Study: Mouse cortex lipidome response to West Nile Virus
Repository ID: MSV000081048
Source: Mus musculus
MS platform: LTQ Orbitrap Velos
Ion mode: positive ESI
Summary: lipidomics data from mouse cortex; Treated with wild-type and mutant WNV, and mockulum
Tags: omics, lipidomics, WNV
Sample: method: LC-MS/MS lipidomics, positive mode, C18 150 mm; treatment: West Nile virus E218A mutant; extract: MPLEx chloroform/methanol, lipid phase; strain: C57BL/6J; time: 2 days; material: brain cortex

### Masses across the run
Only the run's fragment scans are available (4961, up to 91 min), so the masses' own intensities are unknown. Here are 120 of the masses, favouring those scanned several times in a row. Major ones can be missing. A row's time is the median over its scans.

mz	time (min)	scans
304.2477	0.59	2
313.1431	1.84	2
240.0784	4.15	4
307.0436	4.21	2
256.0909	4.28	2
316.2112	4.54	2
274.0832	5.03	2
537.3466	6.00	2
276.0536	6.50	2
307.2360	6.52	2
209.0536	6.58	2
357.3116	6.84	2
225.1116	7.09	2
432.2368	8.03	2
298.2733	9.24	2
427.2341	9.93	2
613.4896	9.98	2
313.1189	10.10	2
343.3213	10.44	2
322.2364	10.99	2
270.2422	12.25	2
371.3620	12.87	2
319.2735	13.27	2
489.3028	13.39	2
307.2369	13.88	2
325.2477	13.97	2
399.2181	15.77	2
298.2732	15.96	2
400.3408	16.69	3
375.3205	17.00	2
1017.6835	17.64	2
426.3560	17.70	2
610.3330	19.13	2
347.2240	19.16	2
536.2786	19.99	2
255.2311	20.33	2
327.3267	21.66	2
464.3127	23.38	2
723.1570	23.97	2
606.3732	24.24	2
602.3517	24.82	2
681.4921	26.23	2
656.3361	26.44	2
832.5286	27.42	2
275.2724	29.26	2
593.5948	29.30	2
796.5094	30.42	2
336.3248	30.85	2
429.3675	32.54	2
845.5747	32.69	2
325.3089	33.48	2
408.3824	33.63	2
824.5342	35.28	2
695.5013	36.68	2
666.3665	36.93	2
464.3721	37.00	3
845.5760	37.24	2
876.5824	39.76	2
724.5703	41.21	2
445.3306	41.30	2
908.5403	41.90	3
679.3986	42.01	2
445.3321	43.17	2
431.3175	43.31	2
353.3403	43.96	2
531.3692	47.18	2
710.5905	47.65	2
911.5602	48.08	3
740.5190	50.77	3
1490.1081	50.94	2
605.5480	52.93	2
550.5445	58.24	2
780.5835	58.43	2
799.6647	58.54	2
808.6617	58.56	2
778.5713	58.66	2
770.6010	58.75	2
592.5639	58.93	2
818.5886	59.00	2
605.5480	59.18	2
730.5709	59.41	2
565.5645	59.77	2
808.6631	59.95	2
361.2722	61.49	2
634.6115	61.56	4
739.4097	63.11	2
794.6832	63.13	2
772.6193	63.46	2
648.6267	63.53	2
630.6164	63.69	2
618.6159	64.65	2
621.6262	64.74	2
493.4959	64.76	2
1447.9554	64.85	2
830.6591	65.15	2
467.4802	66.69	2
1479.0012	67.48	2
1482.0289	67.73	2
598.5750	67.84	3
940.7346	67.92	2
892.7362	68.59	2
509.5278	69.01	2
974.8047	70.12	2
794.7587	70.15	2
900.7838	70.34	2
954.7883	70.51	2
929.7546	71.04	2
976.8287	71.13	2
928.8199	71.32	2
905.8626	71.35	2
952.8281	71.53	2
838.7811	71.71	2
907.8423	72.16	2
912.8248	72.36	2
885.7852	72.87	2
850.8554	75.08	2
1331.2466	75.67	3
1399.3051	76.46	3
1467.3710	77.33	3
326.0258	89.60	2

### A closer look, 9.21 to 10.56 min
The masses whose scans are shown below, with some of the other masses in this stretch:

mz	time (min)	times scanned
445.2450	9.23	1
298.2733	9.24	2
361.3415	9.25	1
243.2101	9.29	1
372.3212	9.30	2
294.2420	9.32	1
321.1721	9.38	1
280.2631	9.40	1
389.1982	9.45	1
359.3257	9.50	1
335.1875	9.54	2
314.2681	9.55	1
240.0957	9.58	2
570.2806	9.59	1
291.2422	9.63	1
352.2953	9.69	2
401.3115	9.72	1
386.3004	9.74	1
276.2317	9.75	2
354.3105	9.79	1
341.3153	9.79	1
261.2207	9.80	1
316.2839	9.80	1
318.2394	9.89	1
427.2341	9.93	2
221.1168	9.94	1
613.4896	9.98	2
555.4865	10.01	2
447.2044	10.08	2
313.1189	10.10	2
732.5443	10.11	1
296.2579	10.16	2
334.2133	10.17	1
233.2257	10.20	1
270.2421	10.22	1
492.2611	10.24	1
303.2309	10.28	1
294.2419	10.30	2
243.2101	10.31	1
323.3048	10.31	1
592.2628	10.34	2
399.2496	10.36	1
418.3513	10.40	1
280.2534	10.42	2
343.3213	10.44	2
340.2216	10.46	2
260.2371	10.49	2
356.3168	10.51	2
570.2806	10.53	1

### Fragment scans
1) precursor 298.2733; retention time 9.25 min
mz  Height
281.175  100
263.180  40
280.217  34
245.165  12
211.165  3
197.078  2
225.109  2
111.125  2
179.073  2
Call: Best ion formula, uncertain: C18H36NO2+. Much of the strong signal is not assigned to this ion.

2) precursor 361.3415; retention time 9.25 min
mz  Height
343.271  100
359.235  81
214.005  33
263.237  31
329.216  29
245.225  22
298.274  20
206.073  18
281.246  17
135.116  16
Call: Unassigned.

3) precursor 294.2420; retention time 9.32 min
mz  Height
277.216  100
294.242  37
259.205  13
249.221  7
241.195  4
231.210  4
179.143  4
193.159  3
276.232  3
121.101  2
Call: Ion formula C18H32NO2+; adduct and structure open.
Peak formulas, by exact mass: m/z 294.242 precursor; m/z 277.216 C18H29O2+ (NH3 lost); m/z 259.205 C18H27O+ (H2O + NH3 lost); m/z 249.221 C17H29O+ (CH3NO lost); m/z 241.195 C18H25+ (2 H2O + NH3 lost)

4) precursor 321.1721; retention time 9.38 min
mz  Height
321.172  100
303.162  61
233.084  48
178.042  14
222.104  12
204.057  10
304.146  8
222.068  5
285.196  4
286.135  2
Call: C18H26ClN2O+; most likely C18H25ClN2O as [M+H]+. No structure assigned.
Peak formulas, by exact mass: m/z 321.172 precursor; m/z 304.146 C18H23ClNO+ (NH3 lost); m/z 303.162 C18H24ClN2+ (H2O lost); m/z 285.196 C18H25N2O+ (HCl lost); m/z 233.084 C13H14ClN2+ (C5H12O lost); m/z 222.104 C13H17ClN+ (C5H9NO lost); m/z 222.068 C12H13ClNO+ (C6H13N lost); m/z 204.057 C12H11ClN+; m/z 178.042 C10H9ClN+

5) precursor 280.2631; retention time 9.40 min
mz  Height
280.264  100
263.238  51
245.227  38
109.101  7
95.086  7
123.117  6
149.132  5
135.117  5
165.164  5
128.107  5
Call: Ion formula C18H34NO+; adduct and structure open. Likely class: Fatty Acyls.
Peak formulas, by exact mass: m/z 280.264 precursor; m/z 263.238 C18H31O+ (NH3 lost); m/z 245.227 C18H29+ (H2O + NH3 lost); m/z 165.164 C12H21+; m/z 149.132 C11H17+; m/z 135.117 C10H15+; m/z 128.107 C7H14NO+; m/z 123.117 C9H15+; m/z 109.101 C8H13+; m/z 95.086 C7H11+

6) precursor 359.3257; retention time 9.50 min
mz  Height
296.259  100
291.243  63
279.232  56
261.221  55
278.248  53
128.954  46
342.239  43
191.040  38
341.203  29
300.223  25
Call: Ion formula C20H43N2O3+; adduct and structure open. This scan alone may not settle the call.

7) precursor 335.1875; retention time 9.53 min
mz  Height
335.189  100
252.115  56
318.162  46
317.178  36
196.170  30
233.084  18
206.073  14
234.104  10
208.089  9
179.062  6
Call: C19H28ClN2O+; most likely C19H27ClN2O as [M+H]+. No structure assigned.
Peak formulas, by exact mass: m/z 335.189 precursor; m/z 318.162 C19H25ClNO+ (NH3 lost); m/z 317.178 C19H26ClN2+ (H2O lost); m/z 252.115 C14H19ClNO+ (C5H9N lost); m/z 234.104 C14H17ClN+; m/z 233.084 C13H14ClN2+; m/z 208.089 C12H15ClN+; m/z 206.073 C12H13ClN+; m/z 196.170 C12H22NO+; m/z 179.062 C11H12Cl+

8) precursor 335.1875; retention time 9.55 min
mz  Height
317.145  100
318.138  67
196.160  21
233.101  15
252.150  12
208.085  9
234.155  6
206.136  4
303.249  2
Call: Ion formula C19H28ClN2O+; adduct and structure open. This scan alone may not settle the call. Much of the strong signal is not assigned to this ion.

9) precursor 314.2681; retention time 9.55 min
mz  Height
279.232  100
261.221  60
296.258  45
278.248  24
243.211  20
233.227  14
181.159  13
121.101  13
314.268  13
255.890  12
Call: Ion formula C18H36NO3+; adduct and structure open.
Peak formulas, by exact mass: m/z 314.268 precursor; m/z 296.258 C18H34NO2+ (H2O lost); m/z 279.232 C18H31O2+ (H2O + NH3 lost); m/z 278.248 C18H32NO+ (2 H2O lost); m/z 261.221 C18H29O+ (2 H2O + NH3 lost); m/z 243.211 C18H27+; m/z 233.227 C17H29+; m/z 181.159 C12H21O+; m/z 121.101 C9H13+

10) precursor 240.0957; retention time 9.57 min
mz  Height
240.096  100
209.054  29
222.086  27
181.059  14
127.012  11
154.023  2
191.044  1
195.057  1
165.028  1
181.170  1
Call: Best ion formula, uncertain: C13H17ClNO+. What was isolated is the M+2 isotope of that ion.

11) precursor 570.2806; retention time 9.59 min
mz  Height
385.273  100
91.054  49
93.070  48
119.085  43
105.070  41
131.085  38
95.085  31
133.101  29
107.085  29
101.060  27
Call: C28H44NO9P, seen as [M+H]+: LPS 22:6.
Peak formulas, by exact mass: m/z 385.273 C25H37O3+; m/z 133.101 C10H13+; m/z 131.085 C10H11+; m/z 119.085 C9H11+; m/z 107.085 C8H11+; m/z 105.070 C8H9+; m/z 95.085 C7H11+; m/z 93.070 C7H9+; m/z 91.054 C7H7+

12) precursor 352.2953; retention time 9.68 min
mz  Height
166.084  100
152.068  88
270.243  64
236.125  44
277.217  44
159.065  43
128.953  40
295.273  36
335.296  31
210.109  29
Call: Unknown.

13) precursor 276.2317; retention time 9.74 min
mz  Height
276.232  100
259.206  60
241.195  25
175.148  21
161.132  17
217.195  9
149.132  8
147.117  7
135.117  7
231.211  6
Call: Ion formula C18H30NO+; adduct and structure open.
Peak formulas, by exact mass: m/z 276.232 precursor; m/z 259.206 C18H27O+ (NH3 lost); m/z 241.195 C18H25+ (H2O + NH3 lost); m/z 231.211 C17H27+ (CH3NO lost); m/z 217.195 C16H25+ (C2H5NO lost); m/z 175.148 C13H19+; m/z 161.132 C12H17+; m/z 149.132 C11H17+; m/z 147.117 C11H15+; m/z 135.117 C10H15+

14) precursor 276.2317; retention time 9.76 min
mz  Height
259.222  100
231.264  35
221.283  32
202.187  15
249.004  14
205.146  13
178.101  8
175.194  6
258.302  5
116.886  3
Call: Ion formula C18H30NO+; adduct and structure open. This scan alone may not settle the call. Much of the strong signal is not assigned to this ion.

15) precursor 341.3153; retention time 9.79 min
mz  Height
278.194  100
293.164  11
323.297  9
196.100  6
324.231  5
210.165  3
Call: Best ion formula, uncertain: C20H41N2O2+. This scan alone may not settle the call. Much of the strong signal is not assigned to this ion.

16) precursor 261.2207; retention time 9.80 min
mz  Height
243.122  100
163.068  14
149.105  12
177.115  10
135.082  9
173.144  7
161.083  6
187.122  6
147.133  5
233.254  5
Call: Ion formula C18H29O+; adduct and structure open. This scan alone may not settle the call. Much of the strong signal is not assigned to this ion.

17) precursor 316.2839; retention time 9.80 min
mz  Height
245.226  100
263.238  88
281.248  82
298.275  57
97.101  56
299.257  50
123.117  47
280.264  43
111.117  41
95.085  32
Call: Ion formula C18H38NO3+; adduct and structure open.
Peak formulas, by exact mass: m/z 299.257 C18H35O3+ (NH3 lost); m/z 298.275 C18H36NO2+ (H2O lost); m/z 281.248 C18H33O2+ (H2O + NH3 lost); m/z 280.264 C18H34NO+ (2 H2O lost); m/z 263.238 C18H31O+ (2 H2O + NH3 lost); m/z 245.226 C18H29+; m/z 123.117 C9H15+; m/z 111.117 C8H15+; m/z 97.101 C7H13+; m/z 95.085 C7H11+

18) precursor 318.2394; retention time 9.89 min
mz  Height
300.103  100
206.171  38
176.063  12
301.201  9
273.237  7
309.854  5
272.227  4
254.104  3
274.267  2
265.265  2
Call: Ion formula C18H33NNaO2+; adduct and structure open. Another ion of the same compound would help confirm this.

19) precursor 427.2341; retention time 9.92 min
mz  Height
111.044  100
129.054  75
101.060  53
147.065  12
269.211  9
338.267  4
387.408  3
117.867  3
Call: Fragments with one fitting formula: 129.054 C6H9O3+, 111.044 C6H7O2+, 101.060 C5H9O2+. Tentative formulas, best first: C19H41O6P2+, score 0.14.

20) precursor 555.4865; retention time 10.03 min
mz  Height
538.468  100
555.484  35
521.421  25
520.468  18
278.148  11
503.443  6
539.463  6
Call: Best ion formula, uncertain: C36H63N2O2+. This scan alone may not settle the call.

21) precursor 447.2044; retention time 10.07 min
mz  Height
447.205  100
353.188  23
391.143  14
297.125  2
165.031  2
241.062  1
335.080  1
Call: Mass differences fit C4H8 to 391.143. Tentative formulas, best first: C21H37O6P2+, score 0.41.

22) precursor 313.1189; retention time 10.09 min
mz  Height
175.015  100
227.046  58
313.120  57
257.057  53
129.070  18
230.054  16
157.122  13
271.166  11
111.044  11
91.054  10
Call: Mass differences fit C4H8 to 257.057. Fragments with one fitting formula: 129.070 C10H9+, 111.044 C6H7O2+, 91.054 C7H7+. Tentative formulas, best first: C15H22O5P+, score 0.37.

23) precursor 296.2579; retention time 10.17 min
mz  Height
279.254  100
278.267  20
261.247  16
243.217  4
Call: Best ion formula, uncertain: C18H34NO2+. Another ion of the same compound would help confirm this.

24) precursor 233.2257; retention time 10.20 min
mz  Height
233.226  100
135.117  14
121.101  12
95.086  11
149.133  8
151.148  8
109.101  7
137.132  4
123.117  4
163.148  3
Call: Ion formula C17H29+; adduct and structure open.
Peak formulas, by exact mass: m/z 233.226 precursor; m/z 163.148 C12H19+ (C5H10 lost); m/z 151.148 C11H19+ (C6H10 lost); m/z 149.133 C11H17+ (C6H12 lost); m/z 137.132 C10H17+ (C7H12 lost); m/z 135.117 C10H15+ (C7H14 lost); m/z 123.117 C9H15+; m/z 121.101 C9H13+; m/z 109.101 C8H13+; m/z 95.086 C7H11+

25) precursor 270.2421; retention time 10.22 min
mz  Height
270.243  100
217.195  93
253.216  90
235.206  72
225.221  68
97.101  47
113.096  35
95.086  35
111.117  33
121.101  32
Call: Ion formula C16H32NO2+; adduct and structure open.
Peak formulas, by exact mass: m/z 270.243 precursor; m/z 253.216 C16H29O2+ (NH3 lost); m/z 235.206 C16H27O+ (H2O + NH3 lost); m/z 225.221 C15H29O+ (CH3NO lost); m/z 217.195 C16H25+ (2 H2O + NH3 lost); m/z 121.101 C9H13+; m/z 113.096 C7H13O+; m/z 111.117 C8H15+; m/z 97.101 C7H13+; m/z 95.086 C7H11+

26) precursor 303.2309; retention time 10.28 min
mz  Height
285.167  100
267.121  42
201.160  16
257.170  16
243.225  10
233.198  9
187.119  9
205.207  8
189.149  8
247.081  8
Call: Ion formula C20H31O2+; adduct and structure open. This scan alone may not settle the call. Much of the strong signal is not assigned to this ion.

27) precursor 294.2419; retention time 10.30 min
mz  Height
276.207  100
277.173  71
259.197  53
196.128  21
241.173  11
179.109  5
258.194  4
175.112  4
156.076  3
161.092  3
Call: Ion formula C18H32NO2+; adduct and structure open. This scan alone may not settle the call. Much of the strong signal is not assigned to this ion.

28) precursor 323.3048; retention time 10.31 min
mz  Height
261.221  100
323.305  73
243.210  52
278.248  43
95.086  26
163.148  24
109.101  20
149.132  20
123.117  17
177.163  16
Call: Best ion formula, uncertain: C20H39N2O+. Another ion of the same compound would help confirm this.
Peak formulas, by exact mass: m/z 323.305 precursor; m/z 278.248 C18H32NO+ (C2H7N lost); m/z 177.163 C13H21+; m/z 163.148 C12H19+; m/z 149.132 C11H17+; m/z 123.117 C9H15+; m/z 109.101 C8H13+; m/z 95.086 C7H11+

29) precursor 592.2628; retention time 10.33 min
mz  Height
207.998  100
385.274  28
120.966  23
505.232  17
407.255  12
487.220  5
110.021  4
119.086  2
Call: Likely the lipid LPS 22:6 (C28H44NO9P, [M+Na]+).
Peak formulas, by exact mass: m/z 505.232 C25H39NaO7P+ (C3H5NO2 lost); m/z 385.274 C25H37O3+; m/z 207.998 C3H8NNaO6P+; m/z 110.021 C3H5NNaO2+

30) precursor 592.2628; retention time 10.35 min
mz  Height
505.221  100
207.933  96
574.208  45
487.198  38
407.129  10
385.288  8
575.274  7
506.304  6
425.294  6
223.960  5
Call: Ion formula C28H44NNaO9P+; adduct and structure open. This scan alone may not settle the call.

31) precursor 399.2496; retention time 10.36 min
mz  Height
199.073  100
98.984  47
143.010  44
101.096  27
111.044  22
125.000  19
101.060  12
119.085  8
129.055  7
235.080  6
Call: Likely Tri(butoxyethyl)phosphate, CCCCOCCOP(=O)(OCCOCCCC)OCCOCCCC or a close isomer (C18H39O7P, [M+H]+). Likely class: Organic phosphoric acids and derivatives.
Structure candidates for C18H39O7P [M+H]+, most likely first: Tri(butoxyethyl)phosphate, CCCCOCCOP(=O)(OCCOCCCC)OCCOCCCC 0.43; something else 0.57
Peak formulas, by exact mass: m/z 199.073 C6H16O5P+; m/z 143.010 C2H8O5P+; m/z 129.055 C6H9O3+; m/z 125.000 C2H6O4P+; m/z 119.085 C9H11+; m/z 111.044 C6H7O2+; m/z 101.096 C6H13O+; m/z 101.060 C5H9O2+; m/z 98.984 H4O4P+

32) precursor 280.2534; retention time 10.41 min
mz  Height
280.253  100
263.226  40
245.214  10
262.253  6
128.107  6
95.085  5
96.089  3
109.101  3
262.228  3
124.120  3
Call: Unassigned.

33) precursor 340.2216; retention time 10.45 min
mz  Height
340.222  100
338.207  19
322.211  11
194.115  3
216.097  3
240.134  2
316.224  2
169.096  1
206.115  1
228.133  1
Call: C17H30N3O4+ fits the precursor's mass; [M+H]+ of C17H29N3O4. Structure not assigned.
Peak formulas, by exact mass: m/z 340.222 precursor; m/z 322.211 C17H28N3O3+ (H2O lost); m/z 240.134 C11H18N3O3+; m/z 216.097 C8H14N3O4+

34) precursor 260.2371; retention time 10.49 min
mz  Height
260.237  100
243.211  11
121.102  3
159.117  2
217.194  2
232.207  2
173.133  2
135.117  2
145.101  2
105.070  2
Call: Ion formula C18H30N+; adduct and structure open.
Peak formulas, by exact mass: m/z 260.237 precursor; m/z 243.211 C18H27+ (NH3 lost); m/z 232.207 C16H26N+ (C2H4 lost); m/z 217.194 C16H25+ (C2H5N lost); m/z 173.133 C13H17+ (C5H13N lost); m/z 159.117 C12H15+; m/z 145.101 C11H13+; m/z 135.117 C10H15+; m/z 121.102 C9H13+; m/z 105.070 C8H9+

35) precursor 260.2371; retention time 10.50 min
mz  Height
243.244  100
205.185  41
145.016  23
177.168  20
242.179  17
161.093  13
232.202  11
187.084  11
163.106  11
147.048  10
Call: Ion formula C18H30N+; adduct and structure open. This scan alone may not settle the call. Much of the strong signal is not assigned to this ion.

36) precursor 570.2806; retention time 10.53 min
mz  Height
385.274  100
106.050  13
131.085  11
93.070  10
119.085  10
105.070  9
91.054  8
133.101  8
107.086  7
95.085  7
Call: [M+H]+ of LPS 22:6, C28H44NO9P; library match, given at the level the spectrum supports.
Peak formulas, by exact mass: m/z 385.274 C25H37O3+; m/z 133.101 C10H13+; m/z 131.085 C10H11+; m/z 119.085 C9H11+; m/z 107.086 C8H11+; m/z 106.050 C3H8NO3+; m/z 105.070 C8H9+; m/z 95.085 C7H11+; m/z 93.070 C7H9+; m/z 91.054 C7H7+

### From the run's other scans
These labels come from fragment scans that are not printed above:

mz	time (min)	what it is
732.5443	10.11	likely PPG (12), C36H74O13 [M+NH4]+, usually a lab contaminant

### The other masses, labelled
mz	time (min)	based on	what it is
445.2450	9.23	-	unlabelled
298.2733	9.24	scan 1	tentatively C18H36NO2+ (the spectrum may be mixed)
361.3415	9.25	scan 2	unlabelled
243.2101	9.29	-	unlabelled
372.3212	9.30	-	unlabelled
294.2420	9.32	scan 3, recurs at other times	C18H32NO2+ (perhaps background, or a peak's tail)
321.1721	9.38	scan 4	probably C18H25ClN2O [M+H]+
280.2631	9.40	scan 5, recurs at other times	C18H34NO+ (perhaps background, or a peak's tail)
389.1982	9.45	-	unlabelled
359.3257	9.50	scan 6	probably C20H43N2O3+
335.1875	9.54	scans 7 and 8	probably C19H27ClN2O [M+H]+
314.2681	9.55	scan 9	C18H36NO3+
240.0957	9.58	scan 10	perhaps an isotope peak of C13H17ClNO+
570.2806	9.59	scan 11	putatively LPS 22:6, C28H44NO9P [M+H]+
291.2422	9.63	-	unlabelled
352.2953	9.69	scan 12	unlabelled
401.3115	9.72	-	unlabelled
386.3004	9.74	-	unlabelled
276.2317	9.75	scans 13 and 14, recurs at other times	C18H30NO+ (perhaps background, or a peak's tail)
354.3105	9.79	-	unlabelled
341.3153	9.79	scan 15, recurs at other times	tentatively C20H41N2O2+ (the spectrum may be mixed) (perhaps background, or a peak's tail)
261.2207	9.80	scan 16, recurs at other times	probably C18H29O+ (the spectrum may be mixed) (perhaps background, or a peak's tail)
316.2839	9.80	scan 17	C18H38NO3+
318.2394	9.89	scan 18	probably C18H33NNaO2+
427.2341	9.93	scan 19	unlabelled
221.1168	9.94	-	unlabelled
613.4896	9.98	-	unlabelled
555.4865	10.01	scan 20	tentatively C36H63N2O2+
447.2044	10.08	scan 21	unlabelled
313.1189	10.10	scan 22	unlabelled
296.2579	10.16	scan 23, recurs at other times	tentatively C18H34NO2+ (perhaps background, or a peak's tail)
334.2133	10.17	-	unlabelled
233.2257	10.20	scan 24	C17H29+
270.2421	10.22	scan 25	C16H32NO2+
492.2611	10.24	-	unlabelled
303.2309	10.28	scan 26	probably C20H31O2+ (the spectrum may be mixed)
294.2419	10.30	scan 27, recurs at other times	probably C18H32NO2+ (the spectrum may be mixed) (perhaps background, or a peak's tail)
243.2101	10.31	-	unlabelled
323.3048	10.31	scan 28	tentatively C20H39N2O+
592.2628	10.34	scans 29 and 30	likely LPS 22:6, C28H44NO9P [M+Na]+
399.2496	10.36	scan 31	likely Tri(butoxyethyl)phosphate or an isomer, C18H39O7P [M+H]+, usually a lab contaminant
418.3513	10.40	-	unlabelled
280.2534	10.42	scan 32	unlabelled
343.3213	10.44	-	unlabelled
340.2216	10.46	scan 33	probably C17H29N3O4 [M+H]+
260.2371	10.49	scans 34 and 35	C18H30N+
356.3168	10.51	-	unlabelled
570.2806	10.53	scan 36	putatively LPS 22:6, C28H44NO9P [M+H]+